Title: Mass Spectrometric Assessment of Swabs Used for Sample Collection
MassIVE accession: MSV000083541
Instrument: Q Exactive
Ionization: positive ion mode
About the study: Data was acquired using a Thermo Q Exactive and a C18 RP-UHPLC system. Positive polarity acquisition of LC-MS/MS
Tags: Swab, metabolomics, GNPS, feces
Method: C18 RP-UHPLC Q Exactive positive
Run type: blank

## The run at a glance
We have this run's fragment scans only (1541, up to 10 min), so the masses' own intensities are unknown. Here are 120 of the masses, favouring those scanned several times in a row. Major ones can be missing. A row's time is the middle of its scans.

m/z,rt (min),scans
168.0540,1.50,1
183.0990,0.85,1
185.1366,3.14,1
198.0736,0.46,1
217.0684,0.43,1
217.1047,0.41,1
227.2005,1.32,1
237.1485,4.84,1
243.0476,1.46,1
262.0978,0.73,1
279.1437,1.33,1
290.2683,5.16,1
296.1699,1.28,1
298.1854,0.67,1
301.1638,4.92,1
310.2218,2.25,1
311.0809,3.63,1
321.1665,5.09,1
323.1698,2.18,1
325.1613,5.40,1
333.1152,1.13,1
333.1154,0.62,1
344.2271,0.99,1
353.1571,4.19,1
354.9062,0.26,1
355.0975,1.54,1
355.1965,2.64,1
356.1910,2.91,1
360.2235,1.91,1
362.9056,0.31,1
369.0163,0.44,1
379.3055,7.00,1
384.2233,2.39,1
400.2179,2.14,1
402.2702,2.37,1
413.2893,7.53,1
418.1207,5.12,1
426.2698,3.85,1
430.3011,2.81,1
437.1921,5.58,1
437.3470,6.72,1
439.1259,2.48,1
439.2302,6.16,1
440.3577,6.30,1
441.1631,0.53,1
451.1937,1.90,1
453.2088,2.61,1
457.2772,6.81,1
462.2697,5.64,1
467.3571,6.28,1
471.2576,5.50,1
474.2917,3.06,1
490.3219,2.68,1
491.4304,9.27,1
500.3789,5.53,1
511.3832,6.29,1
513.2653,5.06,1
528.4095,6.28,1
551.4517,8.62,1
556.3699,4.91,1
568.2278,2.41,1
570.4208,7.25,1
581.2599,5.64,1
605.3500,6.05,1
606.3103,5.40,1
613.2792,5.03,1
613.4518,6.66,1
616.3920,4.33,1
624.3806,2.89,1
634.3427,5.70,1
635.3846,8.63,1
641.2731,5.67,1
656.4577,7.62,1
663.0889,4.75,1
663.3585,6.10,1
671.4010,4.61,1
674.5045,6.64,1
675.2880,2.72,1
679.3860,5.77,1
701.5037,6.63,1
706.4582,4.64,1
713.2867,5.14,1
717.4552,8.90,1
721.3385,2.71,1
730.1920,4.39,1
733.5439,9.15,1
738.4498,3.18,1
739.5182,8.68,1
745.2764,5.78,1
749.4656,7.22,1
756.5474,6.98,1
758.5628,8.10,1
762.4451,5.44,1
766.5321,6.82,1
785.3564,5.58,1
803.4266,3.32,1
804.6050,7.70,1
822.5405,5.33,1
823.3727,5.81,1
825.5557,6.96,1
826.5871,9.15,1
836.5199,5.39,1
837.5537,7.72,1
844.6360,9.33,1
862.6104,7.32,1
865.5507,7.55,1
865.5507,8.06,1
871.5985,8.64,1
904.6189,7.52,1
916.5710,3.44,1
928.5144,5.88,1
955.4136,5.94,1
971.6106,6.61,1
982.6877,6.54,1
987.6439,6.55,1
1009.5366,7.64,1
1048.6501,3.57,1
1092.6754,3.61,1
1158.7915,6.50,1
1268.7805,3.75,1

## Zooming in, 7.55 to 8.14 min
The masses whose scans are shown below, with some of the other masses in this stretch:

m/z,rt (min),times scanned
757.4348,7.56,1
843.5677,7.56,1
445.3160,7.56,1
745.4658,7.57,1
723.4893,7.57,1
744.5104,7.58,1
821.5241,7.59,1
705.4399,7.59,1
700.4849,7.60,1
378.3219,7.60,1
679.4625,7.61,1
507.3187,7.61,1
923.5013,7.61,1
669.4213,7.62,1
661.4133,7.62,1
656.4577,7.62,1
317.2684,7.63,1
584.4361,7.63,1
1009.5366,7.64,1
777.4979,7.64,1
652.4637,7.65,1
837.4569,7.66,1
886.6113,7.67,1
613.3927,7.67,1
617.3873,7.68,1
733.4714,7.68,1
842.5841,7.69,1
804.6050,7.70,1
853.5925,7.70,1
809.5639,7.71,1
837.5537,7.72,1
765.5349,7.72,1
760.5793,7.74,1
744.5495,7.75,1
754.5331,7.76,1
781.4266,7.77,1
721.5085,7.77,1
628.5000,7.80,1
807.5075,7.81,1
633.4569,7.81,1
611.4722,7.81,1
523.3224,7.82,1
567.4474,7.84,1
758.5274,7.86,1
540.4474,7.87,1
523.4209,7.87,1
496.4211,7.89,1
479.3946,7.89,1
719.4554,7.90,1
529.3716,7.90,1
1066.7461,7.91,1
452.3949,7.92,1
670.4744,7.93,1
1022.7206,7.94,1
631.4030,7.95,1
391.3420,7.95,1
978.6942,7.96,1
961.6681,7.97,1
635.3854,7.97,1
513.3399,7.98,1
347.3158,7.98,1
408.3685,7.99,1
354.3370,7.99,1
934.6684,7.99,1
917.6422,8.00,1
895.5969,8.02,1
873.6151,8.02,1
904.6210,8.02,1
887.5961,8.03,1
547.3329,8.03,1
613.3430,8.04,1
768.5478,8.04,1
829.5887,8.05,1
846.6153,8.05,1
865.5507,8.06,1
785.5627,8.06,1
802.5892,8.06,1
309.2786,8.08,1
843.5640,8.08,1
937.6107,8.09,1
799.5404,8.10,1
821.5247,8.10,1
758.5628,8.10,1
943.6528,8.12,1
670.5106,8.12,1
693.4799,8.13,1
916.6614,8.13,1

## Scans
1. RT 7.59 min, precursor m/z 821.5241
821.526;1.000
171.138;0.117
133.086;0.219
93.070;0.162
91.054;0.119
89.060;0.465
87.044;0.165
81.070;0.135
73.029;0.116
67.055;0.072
[M+Na]+ of C40H78O15; a weak lead is CCCCCCCC(=O)OCCOCCOCCOCCOCCOCCOCCOCCOCCOCCOCCOCCOC(=O)CCCCCCC or something close to it. This ion alone may not settle the call.

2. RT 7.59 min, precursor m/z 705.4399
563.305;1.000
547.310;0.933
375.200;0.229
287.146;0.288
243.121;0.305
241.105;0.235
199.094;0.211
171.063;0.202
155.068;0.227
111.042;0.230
Peaks explained: 563.305 C25H48NaO12+, 547.310 C25H48NaO11+, 287.146 C12H24NaO6+, 243.121 C10H20NaO5+. Likely formula C34H66O13 ([M+Na]+, ion C34H66NaO13+).
Structure candidates for C34H66O13 [M+Na]+, most likely first: CCCCCCCCC1OOC(CCCCCCCC(=O)OCCOCCOCCOCCOCCOCCOCCOCCO)O1 (in silico) (12%) | C=CCOCCOCCOCCOCCOCCOCCOCCOCCOCCOCCOCCOC(=O)CCCCCCCC (5%) | other (83%)

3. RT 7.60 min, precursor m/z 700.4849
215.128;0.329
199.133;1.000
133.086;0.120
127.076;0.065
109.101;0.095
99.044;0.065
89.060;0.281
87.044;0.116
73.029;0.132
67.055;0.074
Appears at about the same time as scan 2, and together they fit one molecule, C34H66O13, as [M+Na]+ there and [M+NH4]+ here. The ion is then C34H70NO13+.

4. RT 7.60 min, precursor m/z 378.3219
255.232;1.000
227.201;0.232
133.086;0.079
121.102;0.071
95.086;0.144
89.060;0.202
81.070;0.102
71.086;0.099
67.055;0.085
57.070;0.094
Peaks explained: 95.086 C7H11+, 81.070 C6H9+, 71.086 C5H11+, 57.070 C4H9+. Likely formula C20H40O5 ([M+NH4]+, ion C20H44NO5+). Some main peaks are unassigned, so the spectrum may be mixed.

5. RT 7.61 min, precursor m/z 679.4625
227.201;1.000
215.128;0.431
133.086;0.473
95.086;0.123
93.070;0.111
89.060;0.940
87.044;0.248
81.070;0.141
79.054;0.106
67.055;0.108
Tentative composition C35H67O12+. This ion alone may not settle the call.

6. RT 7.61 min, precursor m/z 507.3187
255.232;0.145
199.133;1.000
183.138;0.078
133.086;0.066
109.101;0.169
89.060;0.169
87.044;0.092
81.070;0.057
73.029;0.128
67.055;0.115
Fragments with one fitting formula: 109.101 C8H13+, 89.060 C4H9O2+, 87.044 C4H7O2+, 73.029 C3H5O2+, 67.055 C5H7+. Often a marker: 89.060 (polyethylene glycol unit); isomers are possible. Formula: undetermined. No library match.

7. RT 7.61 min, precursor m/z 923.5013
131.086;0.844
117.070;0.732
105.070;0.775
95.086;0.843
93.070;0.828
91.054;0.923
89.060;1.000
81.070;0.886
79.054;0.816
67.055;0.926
Fragments with one fitting formula: 95.086 C7H11+, 91.054 C7H7+, 89.060 C4H9O2+, 81.070 C6H9+, 67.055 C5H7+. Often a marker: 91.054 (benzyl or tropylium), 89.060 (polyethylene glycol unit); isomers are possible. Formula: undetermined. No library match.

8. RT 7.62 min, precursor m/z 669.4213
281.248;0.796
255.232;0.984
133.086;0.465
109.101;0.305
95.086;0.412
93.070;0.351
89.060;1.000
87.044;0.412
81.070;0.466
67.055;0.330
Fragments with one fitting formula: 95.086 C7H11+, 93.070 C7H9+, 89.060 C4H9O2+, 87.044 C4H7O2+, 81.070 C6H9+. Often a marker: 89.060 (polyethylene glycol unit); isomers are possible. Tentative formulas, best first: C36H61O11+ 0.84. If right, neutral C36H60O11, [M+H]+. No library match.

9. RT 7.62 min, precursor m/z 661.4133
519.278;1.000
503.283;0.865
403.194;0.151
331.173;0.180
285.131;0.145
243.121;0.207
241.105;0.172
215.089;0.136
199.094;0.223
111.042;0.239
Assigned product ions: 519.278 C23H44NaO11+, 503.283 C23H44NaO10+, 199.094 C8H16NaO4+, 111.042 C4H8NaO2+. Tentative composition C32H62NaO12+.
Structure candidates for C32H62O12 [M+Na]+, most likely first: CCCCCCCCC1OOC(CCCCCCCC(=O)OCCOCCOCCOCCOCCOCCOCCO)O1 (in silico) (10%) | other (90%)

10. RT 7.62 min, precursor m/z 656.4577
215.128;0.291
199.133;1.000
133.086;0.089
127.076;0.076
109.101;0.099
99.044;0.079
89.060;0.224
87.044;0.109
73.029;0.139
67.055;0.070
Likely formula C32H62O12 ([M+NH4]+, ion C32H66NO12+).

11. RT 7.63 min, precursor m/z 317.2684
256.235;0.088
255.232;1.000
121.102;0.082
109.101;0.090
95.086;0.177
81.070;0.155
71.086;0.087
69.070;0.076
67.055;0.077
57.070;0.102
Likely formula C18H36O4 ([M+H]+, ion C18H37O4+).
Structure candidates for C18H36O4 [M+H]+, most likely first: 2-(2-hydroxyethoxy)ethyl tetradecanoate, CCCCCCCCCCCCCC(=O)OCCOCCO (26%) | other (74%)

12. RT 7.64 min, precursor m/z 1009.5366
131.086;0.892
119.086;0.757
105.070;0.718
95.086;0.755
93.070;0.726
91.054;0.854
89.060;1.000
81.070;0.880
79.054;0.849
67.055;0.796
Fragments with one fitting formula: 91.054 C7H7+, 89.060 C4H9O2+, 81.070 C6H9+, 79.054 C6H7+, 67.055 C5H7+. Often a marker: 91.054 (benzyl or tropylium), 89.060 (polyethylene glycol unit); isomers are possible. Formula: undetermined. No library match.

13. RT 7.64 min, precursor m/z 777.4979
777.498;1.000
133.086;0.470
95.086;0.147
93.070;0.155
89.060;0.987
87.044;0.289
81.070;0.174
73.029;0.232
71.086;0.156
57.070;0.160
[M+Na]+ of C38H74O14; a weak lead is CCCCCCCC(=O)OCCOCCOCCOCCOCCOCCOCCOCCOCCOCCOCCOC(=O)CCCCCCC or something close to it. This ion alone may not settle the call.

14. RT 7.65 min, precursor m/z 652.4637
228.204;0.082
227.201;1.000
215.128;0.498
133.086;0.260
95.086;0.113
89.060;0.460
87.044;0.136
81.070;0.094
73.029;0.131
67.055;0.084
Likely formula C33H62O11 ([M+NH4]+, ion C33H66NO11+). Likely class: Fatty Acyls.
Structure candidates for C33H62O11 [M+NH4]+, most likely first: CCCCCCCCCCCC(=O)OCCOCCOCCOCCOCCOCCOC(=O)CCCCCCCC(=O)O (in silico) (14%) | other (86%)

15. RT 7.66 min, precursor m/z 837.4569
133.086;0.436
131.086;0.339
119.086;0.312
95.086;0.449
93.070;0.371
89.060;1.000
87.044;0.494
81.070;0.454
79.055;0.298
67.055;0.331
Fragments with one fitting formula: 95.086 C7H11+, 93.070 C7H9+, 89.060 C4H9O2+, 87.044 C4H7O2+, 81.070 C6H9+. Often a marker: 89.060 (polyethylene glycol unit); isomers are possible. Formula: undetermined. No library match.

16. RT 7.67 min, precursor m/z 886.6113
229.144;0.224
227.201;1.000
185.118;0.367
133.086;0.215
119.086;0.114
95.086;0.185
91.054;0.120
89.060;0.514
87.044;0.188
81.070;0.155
Assigned product ions: 227.201 C14H27O2+, 89.060 C4H9O2+. Tentative composition C44H88NO16+.
Structure candidates for C44H84O16 [M+NH4]+, most likely first: CCCCCCCCCCCC(=O)OCCOCCOCCOCCOCCOCCOCCOCCOCCOCCOCCOC(=O)CCCCCCCCC(=O)O (in silico) (12%) | other (88%)

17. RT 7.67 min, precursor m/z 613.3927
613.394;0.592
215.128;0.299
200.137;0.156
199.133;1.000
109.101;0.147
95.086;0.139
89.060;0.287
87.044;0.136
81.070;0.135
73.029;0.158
Fragments with one fitting formula: 109.101 C8H13+, 95.086 C7H11+, 89.060 C4H9O2+, 87.044 C4H7O2+, 73.029 C3H5O2+. Often a marker: 89.060 (polyethylene glycol unit); isomers are possible. Tentative formulas, best first: C31H58NaO10+ 0.12. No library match.

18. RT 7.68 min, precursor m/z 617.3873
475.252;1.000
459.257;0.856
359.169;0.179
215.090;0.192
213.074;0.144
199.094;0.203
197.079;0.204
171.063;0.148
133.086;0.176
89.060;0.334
Peaks explained: 475.252 C21H40NaO10+, 459.257 C21H40NaO9+, 215.090 C8H16NaO5+, 199.094 C8H16NaO4+, 197.079 C8H14NaO4+, 89.060 C4H9O2+. Tentative composition C30H58NaO11+.

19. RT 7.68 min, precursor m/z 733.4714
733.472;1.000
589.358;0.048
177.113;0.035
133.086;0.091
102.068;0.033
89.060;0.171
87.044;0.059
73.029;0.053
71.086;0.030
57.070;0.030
Likely formula C36H70O13 ([M+Na]+, ion C36H70NaO13+). This ion alone may not settle the call.

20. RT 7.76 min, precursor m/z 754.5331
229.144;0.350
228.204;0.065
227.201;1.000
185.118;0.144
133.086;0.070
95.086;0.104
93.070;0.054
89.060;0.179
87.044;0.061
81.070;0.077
Assigned ions: 229.144 C12H21O4+, 227.201 C14H27O2+, 185.118 C10H17O3+, 89.060 C4H9O2+. Likely formula C38H72O13 ([M+NH4]+, ion C38H76NO13+).
Structure candidates for C38H72O13 [M+NH4]+, most likely first: CCCCCCCCCCCC(=O)OCCOCCOCCOCCOCCOCCOCCOCCOC(=O)CCCCCCCCC(=O)O (in silico) (18%) | other (82%)

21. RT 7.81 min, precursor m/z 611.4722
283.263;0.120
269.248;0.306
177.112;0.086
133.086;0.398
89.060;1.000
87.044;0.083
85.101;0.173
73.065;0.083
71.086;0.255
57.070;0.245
[M+H]+ of C32H66O10; a weak lead is CCCCCCCCCCCCCCOCCOCCOCCOCCOCCOCCOCCOCCOCCO or something close to it. Likely class: Organooxygen compounds.

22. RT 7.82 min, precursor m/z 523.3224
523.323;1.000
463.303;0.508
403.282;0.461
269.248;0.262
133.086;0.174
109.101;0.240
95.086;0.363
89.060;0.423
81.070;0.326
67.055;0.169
Likely formula C27H48O8 ([M+Na]+, ion C27H48NaO8+).
Structure candidates for C27H48O8 [M+Na]+, most likely first: 2,3-diacetyloxypropyl 12-acetyloxyoctadecanoate, CCCCCCC(CCCCCCCCCCC(=O)OCC(COC(C)=O)OC(C)=O)OC(C)=O (12%) | other (88%)

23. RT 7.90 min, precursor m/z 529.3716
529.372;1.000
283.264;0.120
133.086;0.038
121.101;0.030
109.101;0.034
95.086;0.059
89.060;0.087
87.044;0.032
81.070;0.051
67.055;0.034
Fragments with one fitting formula: 109.101 C8H13+, 95.086 C7H11+, 89.060 C4H9O2+, 81.070 C6H9+, 67.055 C5H7+. Often a marker: 89.060 (polyethylene glycol unit); isomers are possible. Formula: undetermined. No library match.

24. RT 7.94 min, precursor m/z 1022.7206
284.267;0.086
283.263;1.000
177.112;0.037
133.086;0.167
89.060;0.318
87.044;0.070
Likely formula C50H100O19 ([M+NH4]+, ion C50H104NO19+).
Structure candidates for C50H100O19 [M+NH4]+, most likely first: CCCCCCCCCCCCCCCC(=O)OCCOCCOCCOCCOCCOCCOCCOCCOCCOCCOCCOCCOCCOCCOCCOCCOCCO (in silico) (18%) | other (82%)

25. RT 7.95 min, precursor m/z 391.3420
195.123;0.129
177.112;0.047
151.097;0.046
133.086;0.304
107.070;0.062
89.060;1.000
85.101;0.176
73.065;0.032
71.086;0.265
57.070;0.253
Ion formula C22H47O5+; adduct and structure open. Likely class: Organooxygen compounds.

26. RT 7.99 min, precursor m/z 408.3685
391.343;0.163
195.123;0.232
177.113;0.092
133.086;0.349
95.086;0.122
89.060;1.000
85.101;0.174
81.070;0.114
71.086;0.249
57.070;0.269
Mass differences fit NH3 to 391.343. [M+NH4]+ of C22H46O5; a weak lead is 2-[2-[2-(2-tetradecoxyethoxy)ethoxy]ethoxy]ethanol, CCCCCCCCCCCCCCOCCOCCOCCOCCO or something close to it. Likely class: Organooxygen compounds.

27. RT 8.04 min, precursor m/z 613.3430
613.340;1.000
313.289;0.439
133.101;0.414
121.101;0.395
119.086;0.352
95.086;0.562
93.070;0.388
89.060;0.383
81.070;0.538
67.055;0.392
Fragments with one fitting formula: 121.101 C9H13+, 95.086 C7H11+, 93.070 C7H9+, 81.070 C6H9+, 67.055 C5H7+. Tentative formulas, best first: C28H53O14+ 0.86. If right, neutral C28H52O14, [M+H]+. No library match.

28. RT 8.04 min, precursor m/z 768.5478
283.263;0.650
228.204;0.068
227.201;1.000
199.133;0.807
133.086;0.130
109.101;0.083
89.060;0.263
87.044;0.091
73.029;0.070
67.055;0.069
Likely formula C39H74O13 ([M+NH4]+, ion C39H78NO13+).

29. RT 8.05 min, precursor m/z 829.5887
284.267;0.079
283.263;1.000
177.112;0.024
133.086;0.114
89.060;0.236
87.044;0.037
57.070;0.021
Fragment formulas: 283.263 C18H35O2+, 89.060 C4H9O2+. [M+H]+ of C42H84O15; a weak lead is CCCCCCCCCCCCCCCC(=O)OCCOCCOCCOCCOCCOCCOCCOCCOCCOCCOCCOCCOCCO or something close to it.

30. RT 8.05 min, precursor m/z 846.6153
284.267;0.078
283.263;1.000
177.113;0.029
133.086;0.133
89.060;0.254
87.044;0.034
Elutes with scan 29, and together they fit one molecule, C42H84O15, as [M+H]+ there and [M+NH4]+ here. Fragments: 283.263 C18H35O2+, 89.060 C4H9O2+. Likely CCCCCCCCCCCCCCCC(=O)OCCOCCOCCOCCOCCOCCOCCOCCOCCOCCOCCOCCOCCO or a close isomer (C42H84O15, [M+NH4]+). Likely class: Fatty Acyls.

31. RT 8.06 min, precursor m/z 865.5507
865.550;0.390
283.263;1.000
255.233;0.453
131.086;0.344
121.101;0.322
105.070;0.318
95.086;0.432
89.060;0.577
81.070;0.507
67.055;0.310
Likely formula C42H82O16 ([M+Na]+, ion C42H82NaO16+). Likely class: Carboxylic acids and derivatives. This ion alone may not settle the call.

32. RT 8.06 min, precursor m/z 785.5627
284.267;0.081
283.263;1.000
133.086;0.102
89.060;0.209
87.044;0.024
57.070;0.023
Likely CCCCCCCCCCCCCCCC(=O)OCCOCCOCCOCCOCCOCCOCCOCCOCCOCCOCCOCCO or a close isomer (C40H80O14, [M+H]+).

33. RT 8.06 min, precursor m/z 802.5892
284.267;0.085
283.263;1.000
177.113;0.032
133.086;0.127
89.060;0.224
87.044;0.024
Comes out with scan 32, and together they fit one molecule, C40H80O14, as [M+H]+ there and [M+NH4]+ here. Likely CCCCCCCCCCCCCCCC(=O)OCCOCCOCCOCCOCCOCCOCCOCCOCCOCCOCCOCCO or a close isomer (C40H80O14, [M+NH4]+). Likely class: Fatty Acyls.

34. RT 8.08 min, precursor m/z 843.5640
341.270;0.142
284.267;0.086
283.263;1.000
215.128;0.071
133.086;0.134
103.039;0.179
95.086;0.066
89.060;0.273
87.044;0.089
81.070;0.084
Fragments with one fitting formula: 103.039 C4H7O3+, 95.086 C7H11+, 89.060 C4H9O2+, 87.044 C4H7O2+, 81.070 C6H9+. Often a marker: 89.060 (polyethylene glycol unit); isomers are possible. Formula: undetermined. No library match.

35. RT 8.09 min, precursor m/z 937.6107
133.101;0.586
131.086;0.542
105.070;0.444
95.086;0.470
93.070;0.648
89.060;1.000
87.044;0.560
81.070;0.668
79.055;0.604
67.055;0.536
Fragments with one fitting formula: 93.070 C7H9+, 89.060 C4H9O2+, 87.044 C4H7O2+, 81.070 C6H9+, 79.055 C6H7+. Often a marker: 89.060 (polyethylene glycol unit); isomers are possible. Formula: undetermined. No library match.

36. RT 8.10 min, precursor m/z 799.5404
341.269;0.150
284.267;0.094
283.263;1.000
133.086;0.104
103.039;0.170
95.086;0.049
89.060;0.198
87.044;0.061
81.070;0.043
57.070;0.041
[M+H]+ of C40H78O15; a weak lead is CCCCCCCCCCCCCCCC(=O)OCCOCCOCCOCCOCCOCCOCCOCCOCCOCCOCCOCC(=O)O or something close to it.

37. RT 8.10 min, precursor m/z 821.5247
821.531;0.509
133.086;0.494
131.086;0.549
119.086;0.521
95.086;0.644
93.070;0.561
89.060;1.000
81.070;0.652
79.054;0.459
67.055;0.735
Elutes with scan 36, and the two masses fit one molecule, C40H78O15, as [M+H]+ there and [M+Na]+ here. From this scan alone: Fragments with one fitting formula: 95.086 C7H11+, 93.070 C7H9+, 89.060 C4H9O2+, 81.070 C6H9+, 67.055 C5H7+. Often a marker: 89.060 (polyethylene glycol unit); isomers are possible. Formula: undetermined. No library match.

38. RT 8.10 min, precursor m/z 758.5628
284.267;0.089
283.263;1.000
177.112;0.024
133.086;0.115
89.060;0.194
Fragments: 283.263 C18H35O2+, 89.060 C4H9O2+. Likely CCCCCCCCCCCCCCCC(=O)OCCOCCOCCOCCOCCOCCOCCOCCOCCOCCOCCO or a close isomer (C38H76O13, [M+NH4]+). Likely class: Fatty Acyls.

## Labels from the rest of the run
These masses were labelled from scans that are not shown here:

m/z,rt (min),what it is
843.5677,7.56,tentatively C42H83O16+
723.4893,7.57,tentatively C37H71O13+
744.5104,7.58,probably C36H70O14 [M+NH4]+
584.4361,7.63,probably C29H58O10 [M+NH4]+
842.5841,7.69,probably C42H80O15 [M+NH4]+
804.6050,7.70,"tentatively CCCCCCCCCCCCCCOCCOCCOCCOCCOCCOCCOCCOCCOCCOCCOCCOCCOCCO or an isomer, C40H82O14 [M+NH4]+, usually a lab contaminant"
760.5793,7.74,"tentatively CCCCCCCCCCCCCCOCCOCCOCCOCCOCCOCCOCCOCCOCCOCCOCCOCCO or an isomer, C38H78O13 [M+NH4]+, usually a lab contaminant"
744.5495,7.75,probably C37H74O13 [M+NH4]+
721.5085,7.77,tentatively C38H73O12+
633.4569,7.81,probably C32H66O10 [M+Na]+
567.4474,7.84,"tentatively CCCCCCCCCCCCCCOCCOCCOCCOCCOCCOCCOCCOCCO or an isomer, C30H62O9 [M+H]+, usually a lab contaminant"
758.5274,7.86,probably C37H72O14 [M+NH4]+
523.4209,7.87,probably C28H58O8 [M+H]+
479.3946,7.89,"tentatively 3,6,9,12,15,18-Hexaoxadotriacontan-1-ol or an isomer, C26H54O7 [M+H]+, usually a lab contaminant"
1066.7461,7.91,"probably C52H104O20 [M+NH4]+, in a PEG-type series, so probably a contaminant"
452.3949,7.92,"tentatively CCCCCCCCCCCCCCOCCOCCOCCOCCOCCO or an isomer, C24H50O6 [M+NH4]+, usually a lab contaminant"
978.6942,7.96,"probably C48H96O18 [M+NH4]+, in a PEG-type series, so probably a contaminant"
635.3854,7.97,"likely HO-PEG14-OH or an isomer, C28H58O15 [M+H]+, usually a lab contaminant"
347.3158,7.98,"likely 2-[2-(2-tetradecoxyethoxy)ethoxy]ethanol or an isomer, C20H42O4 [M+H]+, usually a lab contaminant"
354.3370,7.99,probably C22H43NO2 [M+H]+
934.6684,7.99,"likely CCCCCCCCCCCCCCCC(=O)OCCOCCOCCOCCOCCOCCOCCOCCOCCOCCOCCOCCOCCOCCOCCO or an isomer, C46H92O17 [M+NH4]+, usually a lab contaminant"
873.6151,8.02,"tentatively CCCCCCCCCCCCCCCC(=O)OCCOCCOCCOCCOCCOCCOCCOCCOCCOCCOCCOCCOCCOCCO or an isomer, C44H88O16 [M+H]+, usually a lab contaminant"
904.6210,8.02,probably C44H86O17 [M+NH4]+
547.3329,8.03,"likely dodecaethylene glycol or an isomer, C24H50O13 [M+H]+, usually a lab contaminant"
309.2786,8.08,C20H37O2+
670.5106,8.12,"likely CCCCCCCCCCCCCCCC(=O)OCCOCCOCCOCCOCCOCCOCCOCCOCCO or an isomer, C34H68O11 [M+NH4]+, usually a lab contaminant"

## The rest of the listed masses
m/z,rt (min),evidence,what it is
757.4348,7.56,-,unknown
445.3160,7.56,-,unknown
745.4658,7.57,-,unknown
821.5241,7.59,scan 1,"tentatively CCCCCCCC(=O)OCCOCCOCCOCCOCCOCCOCCOCCOCCOCCOCCOCCOC(=O)CCCCCCC or an isomer, C40H78O15 [M+Na]+, usually a lab contaminant"
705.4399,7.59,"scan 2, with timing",probably [M+Na]+ of the molecule that gives 700.4849 (C34H66O13)
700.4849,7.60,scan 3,probably C34H66O13 [M+NH4]+
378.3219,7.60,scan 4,probably C20H40O5 [M+NH4]+ (the spectrum may be mixed)
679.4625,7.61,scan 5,tentatively C35H67O12+
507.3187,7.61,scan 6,unknown
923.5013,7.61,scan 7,unknown
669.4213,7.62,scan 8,unknown
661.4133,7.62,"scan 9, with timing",probably [M+Na]+ of the molecule that gives 656.4577 (C32H62O12)
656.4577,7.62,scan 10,probably C32H62O12 [M+NH4]+
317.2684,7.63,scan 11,probably C18H36O4 [M+H]+
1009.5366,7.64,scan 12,unknown
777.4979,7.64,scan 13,"tentatively CCCCCCCC(=O)OCCOCCOCCOCCOCCOCCOCCOCCOCCOCCOCCOC(=O)CCCCCCC or an isomer, C38H74O14 [M+Na]+, usually a lab contaminant"
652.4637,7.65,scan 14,probably C33H62O11 [M+NH4]+
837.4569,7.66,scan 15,unknown
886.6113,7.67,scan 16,tentatively C44H88NO16+
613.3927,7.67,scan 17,unknown
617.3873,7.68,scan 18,tentatively C30H58NaO11+
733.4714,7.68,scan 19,probably C36H70O13 [M+Na]+
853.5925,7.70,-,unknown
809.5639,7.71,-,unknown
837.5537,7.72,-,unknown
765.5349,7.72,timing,"probably [M+Na]+ of the molecule that gives 760.5793 (C38H78O13), usually a lab contaminant"
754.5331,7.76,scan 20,probably C38H72O13 [M+NH4]+
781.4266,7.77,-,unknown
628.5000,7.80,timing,"probably [M+NH4]+ of the molecule that gives 611.4722 (tentatively CCCCCCCCCCCCCCOCCOCCOCCOCCOCCOCCOCCOCCOCCO or an isomer), usually a lab contaminant"
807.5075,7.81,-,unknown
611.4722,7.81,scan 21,"tentatively CCCCCCCCCCCCCCOCCOCCOCCOCCOCCOCCOCCOCCOCCO or an isomer, C32H66O10 [M+H]+, usually a lab contaminant"
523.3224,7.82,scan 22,probably C27H48O8 [M+Na]+
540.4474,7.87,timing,probably [M+NH4]+ of the molecule that gives 523.4209 (C28H58O8)
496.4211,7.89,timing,"probably [M+NH4]+ of the molecule that gives 479.3946 (tentatively 3,6,9,12,15,18-Hexaoxadotriacontan-1-ol or an isomer), usually a lab contaminant"
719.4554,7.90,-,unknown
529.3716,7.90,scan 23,unknown
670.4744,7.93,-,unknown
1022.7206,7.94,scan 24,"probably C50H100O19 [M+NH4]+, in a PEG-type series, so probably a contaminant"
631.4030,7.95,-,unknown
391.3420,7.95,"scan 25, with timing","probably [M+H]+ of the molecule that gives 408.3685 (C22H46O5), usually a lab contaminant"
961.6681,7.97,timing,"probably [M+H]+ of the molecule that gives 978.6942 (C48H96O18), in a PEG-type series, so probably a contaminant"
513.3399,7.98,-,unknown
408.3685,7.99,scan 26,"tentatively 2-[2-[2-(2-tetradecoxyethoxy)ethoxy]ethoxy]ethanol or an isomer, C22H46O5 [M+NH4]+, usually a lab contaminant"
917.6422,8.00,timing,"probably [M+H]+ of the molecule that gives 934.6684 (C46H92O17), usually a lab contaminant"
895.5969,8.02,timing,"probably [M+Na]+ of the molecule that gives 873.6151 (C44H88O16), usually a lab contaminant"
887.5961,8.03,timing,probably [M+H]+ of the molecule that gives 904.6210 (C44H86O17)
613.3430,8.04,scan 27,unknown
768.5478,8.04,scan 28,probably C39H74O13 [M+NH4]+
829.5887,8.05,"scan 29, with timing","probably [M+H]+ of the molecule that gives 846.6153 (C42H84O15), usually a lab contaminant"
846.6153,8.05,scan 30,"likely CCCCCCCCCCCCCCCC(=O)OCCOCCOCCOCCOCCOCCOCCOCCOCCOCCOCCOCCOCCO or an isomer, C42H84O15 [M+NH4]+, usually a lab contaminant"
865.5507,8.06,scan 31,probably C42H82O16 [M+Na]+
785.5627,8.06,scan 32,"likely CCCCCCCCCCCCCCCC(=O)OCCOCCOCCOCCOCCOCCOCCOCCOCCOCCOCCOCCO or an isomer, C40H80O14 [M+H]+, usually a lab contaminant"
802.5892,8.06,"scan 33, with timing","probably [M+NH4]+ of the molecule that gives 785.5627 (C40H80O14), usually a lab contaminant"
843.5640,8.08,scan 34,unknown
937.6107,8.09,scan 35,unknown
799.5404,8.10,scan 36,"tentatively CCCCCCCCCCCCCCCC(=O)OCCOCCOCCOCCOCCOCCOCCOCCOCCOCCOCCOCC(=O)O or an isomer, C40H78O15 [M+H]+, usually a lab contaminant"
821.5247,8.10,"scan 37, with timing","probably [M+Na]+ of the molecule that gives 799.5404 (C40H78O15), usually a lab contaminant"
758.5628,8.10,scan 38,"likely CCCCCCCCCCCCCCCC(=O)OCCOCCOCCOCCOCCOCCOCCOCCOCCOCCOCCO or an isomer, C38H76O13 [M+NH4]+, usually a lab contaminant"
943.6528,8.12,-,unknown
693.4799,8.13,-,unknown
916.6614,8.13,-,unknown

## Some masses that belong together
- At 7.60 min, 2 masses probably come from one molecule, C34H66O13: 700.4849 [M+NH4]+ and 705.4399 [M+Na]+.
- At 7.62 min, 2 masses probably come from one molecule, C32H62O12: 656.4577 [M+NH4]+ and 661.4133 [M+Na]+.
- At 7.74 min, 2 masses probably come from one molecule, tentatively CCCCCCCCCCCCCCOCCOCCOCCOCCOCCOCCOCCOCCOCCOCCOCCOCCO or an isomer (C38H78O13), usually a lab contaminant: 760.5793 [M+NH4]+ and 765.5349 [M+Na]+.
- At 7.81 min, 2 masses probably come from one molecule, tentatively CCCCCCCCCCCCCCOCCOCCOCCOCCOCCOCCOCCOCCOCCO or an isomer (C32H66O10), usually a lab contaminant: 611.4722 [M+H]+ and 628.5000 [M+NH4]+.
- At 7.87 min, 2 masses probably come from one molecule, C28H58O8: 523.4209 [M+H]+ and 540.4474 [M+NH4]+.
- At 7.89 min, 2 masses probably come from one molecule, tentatively 3,6,9,12,15,18-Hexaoxadotriacontan-1-ol or an isomer (C26H54O7), usually a lab contaminant: 479.3946 [M+H]+ and 496.4211 [M+NH4]+.
- At 7.96 min, 2 masses probably come from one molecule, C48H96O18, in a PEG-type series, so probably a contaminant: 978.6942 [M+NH4]+ and 961.6681 [M+H]+.
- At 7.99 min, 2 masses probably come from one molecule, tentatively 2-[2-[2-(2-tetradecoxyethoxy)ethoxy]ethoxy]ethanol or an isomer (C22H46O5), usually a lab contaminant: 408.3685 [M+NH4]+ and 391.3420 [M+H]+.
- At 7.99 min, 2 masses probably come from one molecule, likely CCCCCCCCCCCCCCCC(=O)OCCOCCOCCOCCOCCOCCOCCOCCOCCOCCOCCOCCOCCOCCOCCO or an isomer (C46H92O17), usually a lab contaminant: 934.6684 [M+NH4]+ and 917.6422 [M+H]+.
- At 8.02 min, 2 masses probably come from one molecule, tentatively CCCCCCCCCCCCCCCC(=O)OCCOCCOCCOCCOCCOCCOCCOCCOCCOCCOCCOCCOCCOCCO or an isomer (C44H88O16), usually a lab contaminant: 873.6151 [M+H]+ and 895.5969 [M+Na]+.
- At 8.02 min, 2 masses probably come from one molecule, C44H86O17: 904.6210 [M+NH4]+ and 887.5961 [M+H]+.
- At 8.05 min, 2 masses probably come from one molecule, likely CCCCCCCCCCCCCCCC(=O)OCCOCCOCCOCCOCCOCCOCCOCCOCCOCCOCCOCCOCCO or an isomer (C42H84O15), usually a lab contaminant: 846.6153 [M+NH4]+ and 829.5887 [M+H]+.
- At 8.06 min, 2 masses probably come from one molecule, likely CCCCCCCCCCCCCCCC(=O)OCCOCCOCCOCCOCCOCCOCCOCCOCCOCCOCCOCCO or an isomer (C40H80O14), usually a lab contaminant: 785.5627 [M+H]+ and 802.5892 [M+NH4]+.
- At 8.10 min, 2 masses probably come from one molecule, tentatively CCCCCCCCCCCCCCCC(=O)OCCOCCOCCOCCOCCOCCOCCOCCOCCOCCOCCOCC(=O)O or an isomer (C40H78O15), usually a lab contaminant: 799.5404 [M+H]+ and 821.5247 [M+Na]+.